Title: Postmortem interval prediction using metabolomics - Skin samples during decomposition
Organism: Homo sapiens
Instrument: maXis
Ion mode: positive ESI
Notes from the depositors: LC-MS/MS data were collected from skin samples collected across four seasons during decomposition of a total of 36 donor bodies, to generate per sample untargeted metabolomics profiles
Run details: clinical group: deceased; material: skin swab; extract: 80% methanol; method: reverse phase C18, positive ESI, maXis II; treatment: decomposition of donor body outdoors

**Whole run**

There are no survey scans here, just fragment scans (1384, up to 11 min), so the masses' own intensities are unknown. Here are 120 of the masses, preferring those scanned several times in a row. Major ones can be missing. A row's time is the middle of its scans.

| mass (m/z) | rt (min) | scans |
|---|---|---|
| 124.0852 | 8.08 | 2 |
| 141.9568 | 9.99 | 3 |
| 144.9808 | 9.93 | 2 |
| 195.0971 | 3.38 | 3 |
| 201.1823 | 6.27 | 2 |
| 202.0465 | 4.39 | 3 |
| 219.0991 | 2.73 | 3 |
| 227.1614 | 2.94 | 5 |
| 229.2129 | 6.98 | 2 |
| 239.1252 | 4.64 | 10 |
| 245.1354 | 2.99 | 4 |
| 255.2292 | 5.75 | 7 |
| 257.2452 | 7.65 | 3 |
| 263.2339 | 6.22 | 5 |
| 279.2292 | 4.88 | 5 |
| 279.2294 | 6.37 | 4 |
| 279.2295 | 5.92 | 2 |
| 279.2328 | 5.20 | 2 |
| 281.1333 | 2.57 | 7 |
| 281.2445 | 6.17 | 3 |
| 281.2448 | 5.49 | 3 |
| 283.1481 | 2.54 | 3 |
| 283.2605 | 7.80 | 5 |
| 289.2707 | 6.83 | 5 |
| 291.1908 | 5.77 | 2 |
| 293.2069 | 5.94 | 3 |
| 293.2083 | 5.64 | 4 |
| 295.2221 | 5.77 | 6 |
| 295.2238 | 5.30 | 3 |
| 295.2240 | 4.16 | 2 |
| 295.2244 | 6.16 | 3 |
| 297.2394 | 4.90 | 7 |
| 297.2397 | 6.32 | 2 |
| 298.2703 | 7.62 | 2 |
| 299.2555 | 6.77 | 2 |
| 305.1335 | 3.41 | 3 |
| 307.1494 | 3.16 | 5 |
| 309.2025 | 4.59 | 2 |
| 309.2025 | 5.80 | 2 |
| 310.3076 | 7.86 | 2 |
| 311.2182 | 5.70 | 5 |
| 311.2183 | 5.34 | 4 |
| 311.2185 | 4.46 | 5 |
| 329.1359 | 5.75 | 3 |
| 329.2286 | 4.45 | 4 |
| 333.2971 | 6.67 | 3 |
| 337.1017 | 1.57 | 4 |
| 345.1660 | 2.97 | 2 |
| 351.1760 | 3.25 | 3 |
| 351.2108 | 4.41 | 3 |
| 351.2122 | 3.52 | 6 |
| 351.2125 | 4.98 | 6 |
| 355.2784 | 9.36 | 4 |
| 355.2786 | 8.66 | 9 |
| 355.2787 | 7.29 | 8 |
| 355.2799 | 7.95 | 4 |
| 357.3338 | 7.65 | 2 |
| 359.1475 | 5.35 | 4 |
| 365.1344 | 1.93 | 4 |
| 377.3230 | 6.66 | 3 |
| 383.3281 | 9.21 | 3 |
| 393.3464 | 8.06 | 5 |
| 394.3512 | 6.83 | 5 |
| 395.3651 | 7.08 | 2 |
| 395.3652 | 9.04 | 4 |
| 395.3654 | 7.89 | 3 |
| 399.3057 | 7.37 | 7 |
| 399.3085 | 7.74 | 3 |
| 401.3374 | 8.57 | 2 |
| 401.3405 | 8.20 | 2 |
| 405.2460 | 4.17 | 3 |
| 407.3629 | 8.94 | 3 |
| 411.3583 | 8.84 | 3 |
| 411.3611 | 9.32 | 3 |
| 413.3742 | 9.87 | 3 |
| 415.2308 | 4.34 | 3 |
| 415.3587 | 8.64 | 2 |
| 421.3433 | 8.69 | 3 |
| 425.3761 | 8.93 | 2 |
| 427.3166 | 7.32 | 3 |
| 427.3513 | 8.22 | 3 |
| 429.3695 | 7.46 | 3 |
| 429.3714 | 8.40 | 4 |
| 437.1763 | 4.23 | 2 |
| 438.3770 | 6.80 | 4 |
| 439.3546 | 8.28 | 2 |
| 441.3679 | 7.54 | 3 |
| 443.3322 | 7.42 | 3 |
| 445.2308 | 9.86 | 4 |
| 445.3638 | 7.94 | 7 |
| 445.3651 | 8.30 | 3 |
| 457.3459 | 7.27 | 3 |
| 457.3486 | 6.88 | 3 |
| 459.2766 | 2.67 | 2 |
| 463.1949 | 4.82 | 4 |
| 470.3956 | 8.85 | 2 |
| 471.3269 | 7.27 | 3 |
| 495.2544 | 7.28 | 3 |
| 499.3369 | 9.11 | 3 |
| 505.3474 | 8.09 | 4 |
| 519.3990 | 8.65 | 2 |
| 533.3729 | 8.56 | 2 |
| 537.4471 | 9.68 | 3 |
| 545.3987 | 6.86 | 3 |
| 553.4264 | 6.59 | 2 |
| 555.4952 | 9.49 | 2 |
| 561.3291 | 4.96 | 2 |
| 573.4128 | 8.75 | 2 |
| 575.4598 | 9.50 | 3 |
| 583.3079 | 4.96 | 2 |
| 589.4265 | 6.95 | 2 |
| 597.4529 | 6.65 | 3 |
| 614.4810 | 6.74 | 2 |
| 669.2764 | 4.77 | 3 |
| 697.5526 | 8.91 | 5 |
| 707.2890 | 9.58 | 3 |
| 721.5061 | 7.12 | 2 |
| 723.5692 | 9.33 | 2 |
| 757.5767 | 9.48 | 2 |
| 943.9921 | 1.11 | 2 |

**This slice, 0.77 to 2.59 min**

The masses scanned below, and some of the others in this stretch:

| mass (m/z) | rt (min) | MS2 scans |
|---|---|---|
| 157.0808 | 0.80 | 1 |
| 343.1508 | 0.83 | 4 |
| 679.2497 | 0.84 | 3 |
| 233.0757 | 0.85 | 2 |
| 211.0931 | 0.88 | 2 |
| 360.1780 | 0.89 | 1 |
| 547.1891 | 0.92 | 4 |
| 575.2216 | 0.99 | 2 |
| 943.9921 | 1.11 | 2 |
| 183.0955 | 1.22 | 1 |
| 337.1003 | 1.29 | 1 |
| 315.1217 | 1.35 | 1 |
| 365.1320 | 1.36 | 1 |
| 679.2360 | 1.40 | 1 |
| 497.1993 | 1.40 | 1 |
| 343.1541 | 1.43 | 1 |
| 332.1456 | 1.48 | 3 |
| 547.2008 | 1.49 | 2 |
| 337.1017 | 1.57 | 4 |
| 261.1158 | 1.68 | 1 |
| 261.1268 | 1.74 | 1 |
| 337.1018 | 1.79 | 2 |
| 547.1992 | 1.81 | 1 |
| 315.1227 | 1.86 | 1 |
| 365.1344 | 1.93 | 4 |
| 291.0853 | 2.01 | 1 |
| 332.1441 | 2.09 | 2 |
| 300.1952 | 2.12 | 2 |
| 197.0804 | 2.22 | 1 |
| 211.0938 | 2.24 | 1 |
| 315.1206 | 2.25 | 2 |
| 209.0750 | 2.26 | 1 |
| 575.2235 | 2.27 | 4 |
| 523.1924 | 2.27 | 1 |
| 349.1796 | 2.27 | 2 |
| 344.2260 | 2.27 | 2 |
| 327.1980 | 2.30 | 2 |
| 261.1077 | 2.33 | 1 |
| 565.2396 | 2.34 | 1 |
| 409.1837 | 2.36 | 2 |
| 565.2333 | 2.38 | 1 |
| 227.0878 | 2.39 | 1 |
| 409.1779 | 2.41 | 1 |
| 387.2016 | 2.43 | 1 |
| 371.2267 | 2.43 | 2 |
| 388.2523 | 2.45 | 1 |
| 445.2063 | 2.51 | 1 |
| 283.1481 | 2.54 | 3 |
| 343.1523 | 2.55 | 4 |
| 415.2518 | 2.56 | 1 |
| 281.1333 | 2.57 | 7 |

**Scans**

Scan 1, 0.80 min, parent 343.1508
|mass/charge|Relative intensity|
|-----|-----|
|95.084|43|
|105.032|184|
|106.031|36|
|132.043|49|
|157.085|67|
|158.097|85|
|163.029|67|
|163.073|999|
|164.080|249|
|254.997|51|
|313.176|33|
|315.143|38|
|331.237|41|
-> Composition C20H23O5+; not identified further. A better scan would help confirm this. Some main peaks are unassigned, so the spectrum may be mixed.

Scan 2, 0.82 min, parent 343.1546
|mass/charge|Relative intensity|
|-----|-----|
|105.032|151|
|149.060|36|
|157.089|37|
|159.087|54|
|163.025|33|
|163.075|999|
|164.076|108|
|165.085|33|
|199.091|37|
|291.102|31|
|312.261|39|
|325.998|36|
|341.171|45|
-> Likely formula C20H22O5 ([M+H]+, ion C20H23O5+). A better scan would help confirm this. Confidence 0.79.
Annotated peaks:
- 105.032 C7H5O+
- 163.075 C10H11O2+
Ranked candidates for C20H22O5 [M+H]+:
- Di(propylene glycol) dibenzoate, CC(COCC(C)OC(=O)c1ccccc1)OC(=O)c1ccccc1, p=0.22
- not listed, p=0.78

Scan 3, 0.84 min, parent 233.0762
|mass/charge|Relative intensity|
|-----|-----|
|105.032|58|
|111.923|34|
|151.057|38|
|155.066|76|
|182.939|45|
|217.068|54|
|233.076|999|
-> Tentative composition C11H14NaO4+. This ion alone may not settle the call.

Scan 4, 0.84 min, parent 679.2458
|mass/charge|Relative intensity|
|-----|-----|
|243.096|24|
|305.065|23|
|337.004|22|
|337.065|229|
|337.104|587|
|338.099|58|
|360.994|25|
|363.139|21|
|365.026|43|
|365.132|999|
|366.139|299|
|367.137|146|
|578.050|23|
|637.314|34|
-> Tentative formulas, best first: C29H43O18+, score 0.26.

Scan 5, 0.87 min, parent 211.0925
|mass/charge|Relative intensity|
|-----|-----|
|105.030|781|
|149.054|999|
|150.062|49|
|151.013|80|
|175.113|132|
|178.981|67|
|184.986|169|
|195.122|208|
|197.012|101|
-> Tentative composition C9H16NaO4+. A better scan would help confirm this. Some main peaks are unassigned, so the spectrum may be mixed.

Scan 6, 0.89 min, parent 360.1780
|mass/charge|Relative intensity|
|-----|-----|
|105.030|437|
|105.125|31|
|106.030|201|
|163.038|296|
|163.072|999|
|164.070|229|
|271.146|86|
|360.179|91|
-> Composition C20H26NO5+; not identified further. A better scan would help confirm this. Some main peaks are unassigned, so the spectrum may be mixed.

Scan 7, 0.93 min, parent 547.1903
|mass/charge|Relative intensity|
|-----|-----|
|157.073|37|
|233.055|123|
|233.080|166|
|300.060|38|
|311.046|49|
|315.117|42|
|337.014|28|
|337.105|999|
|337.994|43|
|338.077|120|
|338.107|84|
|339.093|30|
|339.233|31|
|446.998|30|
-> Tentative formulas, best first: C26H31N2O11+, score 0.13.

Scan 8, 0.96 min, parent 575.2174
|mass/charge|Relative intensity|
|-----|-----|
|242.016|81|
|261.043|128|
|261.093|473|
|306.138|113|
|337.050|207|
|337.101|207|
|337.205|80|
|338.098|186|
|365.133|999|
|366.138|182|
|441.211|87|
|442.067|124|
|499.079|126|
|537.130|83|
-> Tentative composition C31H36NaO9+. A better scan would help confirm this. Confidence 0.68.
Annotated peaks:
- 337.050 C13H14NaO9+
- 337.101 C18H18NaO5+
- 337.205 C19H29O5+
- 365.133 C20H22NaO5+

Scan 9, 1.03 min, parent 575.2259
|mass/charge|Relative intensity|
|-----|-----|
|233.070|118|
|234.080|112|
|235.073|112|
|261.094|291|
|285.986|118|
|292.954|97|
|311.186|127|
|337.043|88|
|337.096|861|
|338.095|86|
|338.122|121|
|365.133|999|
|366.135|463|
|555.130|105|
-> Likely formula C31H36O9 ([M+Na]+, ion C31H36NaO9+). A better scan would help confirm this. Confidence 0.72.
Annotated peaks:
- 365.133 C20H22NaO5+

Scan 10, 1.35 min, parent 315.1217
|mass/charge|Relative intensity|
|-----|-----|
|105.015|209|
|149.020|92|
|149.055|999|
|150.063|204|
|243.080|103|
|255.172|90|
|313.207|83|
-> Tentative composition C18H19O5+. A better scan would help confirm this. Some main peaks are unassigned, so the spectrum may be mixed.

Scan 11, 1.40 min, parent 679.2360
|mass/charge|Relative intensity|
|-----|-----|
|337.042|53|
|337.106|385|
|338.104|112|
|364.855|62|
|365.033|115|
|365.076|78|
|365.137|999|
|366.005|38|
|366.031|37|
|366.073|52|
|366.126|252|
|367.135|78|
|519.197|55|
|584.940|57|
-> Tentative composition C35H35N8O5S+. A better scan would help confirm this. Confidence 0.63.
Ranked candidates for C35H34N8O5S [M+H]+:
- [C-]#[N+]C(=Cc1cc2c(s1)-c1ccc(N(C)CCOC(=O)NCc3ccc(COc4nc(N)nc5nc[nH]c45)cc3)cc1C2(C)C)C(=O)OC, p=0.16
- COC(=O)C(C#N)=Cc1cc2c(s1)-c1ccc(N(C)CCOC(=O)NCc3ccc(COc4nc(N)nc5nc[nH]c45)cc3)cc1C2(C)C, p=0.07
- not listed, p=0.77

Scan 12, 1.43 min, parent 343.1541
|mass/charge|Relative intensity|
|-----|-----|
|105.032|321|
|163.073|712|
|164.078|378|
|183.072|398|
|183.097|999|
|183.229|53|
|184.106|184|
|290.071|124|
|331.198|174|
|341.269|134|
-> Tentative composition C20H23O5+. A better scan would help confirm this. Some main peaks are unassigned, so the spectrum may be mixed.

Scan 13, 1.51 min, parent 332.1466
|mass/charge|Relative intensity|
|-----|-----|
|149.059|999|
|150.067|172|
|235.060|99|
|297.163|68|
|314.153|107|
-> Tentative composition C18H22NO5+. Confidence 0.52.
Annotated peaks:
- 149.059 C9H9O2+
- 235.060 C12H11O5+ (loss of C6H11N)

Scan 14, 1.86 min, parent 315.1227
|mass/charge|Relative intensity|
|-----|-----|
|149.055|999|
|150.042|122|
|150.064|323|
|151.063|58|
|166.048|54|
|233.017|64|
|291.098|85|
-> Tentative composition C16H20NaO5+. A better scan would help confirm this. Some main peaks are unassigned, so the spectrum may be mixed.

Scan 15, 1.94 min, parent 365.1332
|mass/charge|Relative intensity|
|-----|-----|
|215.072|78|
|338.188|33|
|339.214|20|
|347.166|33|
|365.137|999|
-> Tentative composition C20H22NaO5+. This ion alone may not settle the call.

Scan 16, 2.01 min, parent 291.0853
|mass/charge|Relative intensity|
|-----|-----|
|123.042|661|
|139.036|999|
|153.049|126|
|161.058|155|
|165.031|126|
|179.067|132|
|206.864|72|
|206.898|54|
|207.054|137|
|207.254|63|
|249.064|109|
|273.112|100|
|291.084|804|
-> Composition C15H15O6+; not identified further. Some main peaks are unassigned, so the spectrum may be mixed.

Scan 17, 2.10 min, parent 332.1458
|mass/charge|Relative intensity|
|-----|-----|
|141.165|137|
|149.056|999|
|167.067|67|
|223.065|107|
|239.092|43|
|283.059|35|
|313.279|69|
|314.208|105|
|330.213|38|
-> Composition C18H22NO5+; not identified further. A better scan would help confirm this. Some main peaks are unassigned, so the spectrum may be mixed.

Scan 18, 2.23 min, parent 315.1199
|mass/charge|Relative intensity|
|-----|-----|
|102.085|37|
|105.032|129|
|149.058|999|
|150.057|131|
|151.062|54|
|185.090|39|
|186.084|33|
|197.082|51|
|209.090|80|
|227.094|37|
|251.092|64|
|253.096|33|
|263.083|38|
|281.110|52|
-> [M+H]+ of C18H18O5; a weak lead is Diethylene glycol dibenzoate, O=C(OCCOCCOC(=O)c1ccccc1)c1ccccc1 or something close to it. Confidence 0.65.
Annotated peaks:
- 105.032 C7H5O+
- 149.058 C9H9O2+
- 197.082 C10H13O4+
- 251.092 C13H15O5+ (loss of C5H4)
Ranked candidates for C18H18O5 [M+H]+:
- Diethylene glycol dibenzoate, O=C(OCCOCCOC(=O)c1ccccc1)c1ccccc1, p=0.44
- not listed, p=0.56

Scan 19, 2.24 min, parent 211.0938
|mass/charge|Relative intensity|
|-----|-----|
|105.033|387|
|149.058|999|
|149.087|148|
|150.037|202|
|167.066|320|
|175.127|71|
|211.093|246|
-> [M+H]+ of C11H14O4, probably 2-(2-Hydroxyethoxy)ethyl benzoate, O=C(OCCOCCO)c1ccccc1. Confidence 0.76. Class: Benzene and substituted derivatives. A better scan would help confirm this.
Annotated peaks:
- 105.033 C7H5O+ benzoyl
- 149.058 C9H9O2+ (loss of C2H6O2)
Ranked candidates for C11H14O4 [M+H]+:
- 2-(2-Hydroxyethoxy)ethyl benzoate, O=C(OCCOCCO)c1ccccc1, p=0.76
- not listed, p=0.24

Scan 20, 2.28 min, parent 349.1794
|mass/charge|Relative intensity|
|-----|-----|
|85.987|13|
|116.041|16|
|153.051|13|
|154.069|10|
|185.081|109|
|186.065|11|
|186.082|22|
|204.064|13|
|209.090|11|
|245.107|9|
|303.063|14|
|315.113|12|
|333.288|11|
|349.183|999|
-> Tentatively heptaethylene glycol, OCCOCCOCCOCCOCCOCCOCCO (C14H30O8, [M+Na]+). This ion alone may not settle the call. Confidence 0.54.
Annotated peaks:
- 185.081 C9H13O4+
- 349.183 C14H30NaO8+ (precursor)

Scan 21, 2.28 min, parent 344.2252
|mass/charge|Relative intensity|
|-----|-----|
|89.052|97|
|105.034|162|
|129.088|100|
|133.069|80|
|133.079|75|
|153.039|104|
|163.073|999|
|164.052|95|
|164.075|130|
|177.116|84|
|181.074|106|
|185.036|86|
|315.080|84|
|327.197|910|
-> Comes out with scan 20, and the two masses fit one molecule, C14H30O8, as [M+Na]+ there and [M+NH4]+ here. So this ion is probably C14H34NO8+.

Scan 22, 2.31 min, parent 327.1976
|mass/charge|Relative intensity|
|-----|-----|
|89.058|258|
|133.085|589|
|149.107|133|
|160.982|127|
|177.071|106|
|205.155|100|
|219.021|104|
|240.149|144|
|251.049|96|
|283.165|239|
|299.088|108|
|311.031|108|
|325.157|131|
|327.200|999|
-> Appears at about the same time as scan 20, and the two masses fit one molecule, C14H30O8, as [M+Na]+ there and [M+H]+ here. So this ion is probably C14H31O8+.

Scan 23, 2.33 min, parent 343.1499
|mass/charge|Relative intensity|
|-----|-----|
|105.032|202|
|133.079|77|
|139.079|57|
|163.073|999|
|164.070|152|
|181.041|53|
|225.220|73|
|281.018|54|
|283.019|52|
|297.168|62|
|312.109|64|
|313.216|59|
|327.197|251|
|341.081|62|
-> Composition C20H23O5+; not identified further. A better scan would help confirm this. Some main peaks are unassigned, so the spectrum may be mixed.

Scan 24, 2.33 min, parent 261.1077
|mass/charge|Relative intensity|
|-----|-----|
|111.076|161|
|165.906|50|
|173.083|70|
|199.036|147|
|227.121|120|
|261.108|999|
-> Tentative composition C13H18NaO4+. This ion alone may not settle the call.

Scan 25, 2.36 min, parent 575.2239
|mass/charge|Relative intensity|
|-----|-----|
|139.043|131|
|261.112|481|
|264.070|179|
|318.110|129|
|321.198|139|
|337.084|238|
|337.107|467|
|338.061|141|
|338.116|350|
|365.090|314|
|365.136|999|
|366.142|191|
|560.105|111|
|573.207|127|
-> Likely formula C31H36O9 ([M+Na]+, ion C31H36NaO9+). A better scan would help confirm this. Confidence 0.72.
Annotated peaks:
- 337.084 C21H14NaO3+
- 365.090 C17H17O9+

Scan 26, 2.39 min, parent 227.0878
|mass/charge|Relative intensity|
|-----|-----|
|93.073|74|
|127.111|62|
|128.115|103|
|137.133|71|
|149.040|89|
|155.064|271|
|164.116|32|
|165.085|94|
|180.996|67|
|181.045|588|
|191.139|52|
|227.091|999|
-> Precursor loses C2H6O to 181.045, C6H6 to 149.040.

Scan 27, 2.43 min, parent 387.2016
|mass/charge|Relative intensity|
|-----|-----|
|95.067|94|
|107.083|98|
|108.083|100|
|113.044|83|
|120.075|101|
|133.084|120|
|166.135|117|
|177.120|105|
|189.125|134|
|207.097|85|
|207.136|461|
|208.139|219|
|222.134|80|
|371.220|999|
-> Tentative composition C19H31O8+. A better scan would help confirm this. Some main peaks are unassigned, so the spectrum may be mixed.

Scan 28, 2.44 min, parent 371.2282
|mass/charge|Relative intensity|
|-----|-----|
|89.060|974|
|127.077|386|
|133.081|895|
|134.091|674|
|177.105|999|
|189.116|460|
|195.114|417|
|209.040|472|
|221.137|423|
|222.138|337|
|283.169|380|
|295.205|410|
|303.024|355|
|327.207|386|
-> Small ions: 89.060 C4H9O2+. Commonly read as 89.060 (polyethylene glycol unit), though other structures fit.

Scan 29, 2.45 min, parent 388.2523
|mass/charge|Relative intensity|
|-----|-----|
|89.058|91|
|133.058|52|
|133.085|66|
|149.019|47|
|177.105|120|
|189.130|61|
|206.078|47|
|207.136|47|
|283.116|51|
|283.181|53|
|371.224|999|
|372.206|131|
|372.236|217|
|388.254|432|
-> [M+NH4]+ of C16H34O9; a weak lead is Octaethylene glycol, OCCOCCOCCOCCOCCOCCOCCOCCO or something close to it. This ion alone may not settle the call. Confidence 0.50.
Annotated peaks:
- 133.085 C6H13O3+
- 371.224 C16H35O9+ (loss of NH3)
- 388.254 C16H38NO9+ (precursor)

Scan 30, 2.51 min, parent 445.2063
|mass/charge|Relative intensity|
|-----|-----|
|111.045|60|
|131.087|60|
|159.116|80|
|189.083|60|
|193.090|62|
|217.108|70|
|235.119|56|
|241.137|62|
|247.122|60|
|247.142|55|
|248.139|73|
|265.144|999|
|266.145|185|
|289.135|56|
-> Tentative composition C21H33O10+. Confidence 0.62.
Annotated peaks:
- 111.045 C6H7O2+
- 131.087 C10H11+
- 159.116 C12H15+
- 217.108 C10H17O5+
- 235.119 C10H19O6+
- 265.144 C15H21O4+
Ranked candidates for C21H32O10 [M+H]+:
- dihydrophaseic acid 4-O-glucoside, CC(C=CC1(O)C2(C)COC1(C)CC(OC1OC(CO)C(O)C(O)C1O)C2)=CC(=O)O, p=0.14
- not listed, p=0.86

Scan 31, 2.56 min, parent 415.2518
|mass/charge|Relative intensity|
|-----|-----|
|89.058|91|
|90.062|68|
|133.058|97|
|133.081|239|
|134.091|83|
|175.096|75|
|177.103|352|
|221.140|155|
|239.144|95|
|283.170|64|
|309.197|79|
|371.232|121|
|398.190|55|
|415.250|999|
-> Composition C18H39O10+; not identified further. A better scan would help confirm this.

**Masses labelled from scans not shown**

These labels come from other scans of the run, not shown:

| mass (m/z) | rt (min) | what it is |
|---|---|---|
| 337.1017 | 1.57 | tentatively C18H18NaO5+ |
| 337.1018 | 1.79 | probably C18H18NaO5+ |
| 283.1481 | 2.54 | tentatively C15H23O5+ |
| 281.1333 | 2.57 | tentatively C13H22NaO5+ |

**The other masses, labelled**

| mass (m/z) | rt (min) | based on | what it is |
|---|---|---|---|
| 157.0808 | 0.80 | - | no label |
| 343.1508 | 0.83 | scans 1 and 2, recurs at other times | probably C20H22O5 [M+H]+ (perhaps background, or a peak's tail) |
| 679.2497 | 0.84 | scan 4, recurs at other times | no label (perhaps background, or a peak's tail) |
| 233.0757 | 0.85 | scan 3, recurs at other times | tentatively C11H14NaO4+ (perhaps background, or a peak's tail) |
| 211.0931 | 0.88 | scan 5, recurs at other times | tentatively C9H16NaO4+ (the spectrum may be mixed) (perhaps background, or a peak's tail) |
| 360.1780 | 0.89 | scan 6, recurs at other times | probably C20H26NO5+ (the spectrum may be mixed) (perhaps background, or a peak's tail) |
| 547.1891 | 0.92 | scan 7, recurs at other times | no label (perhaps background, or a peak's tail) |
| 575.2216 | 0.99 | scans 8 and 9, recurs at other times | probably C31H36O9 [M+Na]+ (perhaps background, or a peak's tail) |
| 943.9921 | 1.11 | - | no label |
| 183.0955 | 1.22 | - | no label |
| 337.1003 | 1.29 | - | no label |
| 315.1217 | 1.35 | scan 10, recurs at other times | tentatively C18H19O5+ (the spectrum may be mixed) (perhaps background, or a peak's tail) |
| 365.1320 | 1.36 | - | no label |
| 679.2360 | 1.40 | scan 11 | tentatively C35H35N8O5S+ |
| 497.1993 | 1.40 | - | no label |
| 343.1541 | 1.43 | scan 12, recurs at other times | tentatively C20H23O5+ (the spectrum may be mixed) (perhaps background, or a peak's tail) |
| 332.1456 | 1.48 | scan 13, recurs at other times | tentatively C18H22NO5+ (perhaps background, or a peak's tail) |
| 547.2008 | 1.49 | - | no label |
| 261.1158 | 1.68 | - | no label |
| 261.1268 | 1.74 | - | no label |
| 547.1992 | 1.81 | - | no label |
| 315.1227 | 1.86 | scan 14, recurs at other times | tentatively C16H20NaO5+ (the spectrum may be mixed) (perhaps background, or a peak's tail) |
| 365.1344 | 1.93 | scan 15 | tentatively C20H22NaO5+ |
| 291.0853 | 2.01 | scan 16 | probably C15H15O6+ (the spectrum may be mixed) |
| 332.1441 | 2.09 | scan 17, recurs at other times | probably C18H22NO5+ (the spectrum may be mixed) (perhaps background, or a peak's tail) |
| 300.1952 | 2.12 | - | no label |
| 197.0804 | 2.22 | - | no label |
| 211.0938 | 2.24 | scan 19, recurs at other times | likely 2-(2-Hydroxyethoxy)ethyl benzoate, C11H14O4 [M+H]+, usually a lab contaminant (perhaps background, or a peak's tail) |
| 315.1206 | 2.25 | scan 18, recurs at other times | tentatively Diethylene glycol dibenzoate or an isomer, C18H18O5 [M+H]+, usually a lab contaminant (perhaps background, or a peak's tail) |
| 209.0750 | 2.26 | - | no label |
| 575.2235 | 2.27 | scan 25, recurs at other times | probably C31H36O9 [M+Na]+ (perhaps background, or a peak's tail) |
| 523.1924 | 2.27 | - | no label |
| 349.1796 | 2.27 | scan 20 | tentatively heptaethylene glycol, C14H30O8 [M+Na]+, usually a lab contaminant |
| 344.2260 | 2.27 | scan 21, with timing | probably [M+NH4]+ of the molecule that gives 349.1796 (tentatively heptaethylene glycol), usually a lab contaminant |
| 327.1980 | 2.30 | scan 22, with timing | probably [M+H]+ of the molecule that gives 349.1796 (tentatively heptaethylene glycol), usually a lab contaminant |
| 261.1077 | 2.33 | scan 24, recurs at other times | tentatively C13H18NaO4+ (perhaps background, or a peak's tail) |
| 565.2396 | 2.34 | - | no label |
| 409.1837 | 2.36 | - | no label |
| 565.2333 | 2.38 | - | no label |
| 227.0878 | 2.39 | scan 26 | no label |
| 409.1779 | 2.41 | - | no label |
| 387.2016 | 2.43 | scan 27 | tentatively C19H31O8+ (the spectrum may be mixed) |
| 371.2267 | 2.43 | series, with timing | probably [M+H]+ of the molecule that gives 388.2523 (tentatively Octaethylene glycol or an isomer), usually a lab contaminant |
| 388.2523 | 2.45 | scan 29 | tentatively Octaethylene glycol or an isomer, C16H34O9 [M+NH4]+, usually a lab contaminant |
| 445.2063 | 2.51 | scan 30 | tentatively C21H33O10+ |
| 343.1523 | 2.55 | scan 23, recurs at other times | probably C20H23O5+ (the spectrum may be mixed) (perhaps background, or a peak's tail) |
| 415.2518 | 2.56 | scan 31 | probably C18H39O10+, in a PEG-type series, so probably a contaminant |

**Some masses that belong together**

- At 2.27 min, 3 masses probably come from one molecule, tentatively heptaethylene glycol (C14H30O8), usually a lab contaminant: 349.1796 [M+Na]+, 327.1980 [M+H]+ and 344.2260 [M+NH4]+.
- At 2.45 min, 2 masses probably come from one molecule, tentatively Octaethylene glycol or an isomer (C16H34O9), usually a lab contaminant: 388.2523 [M+NH4]+ and 371.2267 [M+H]+.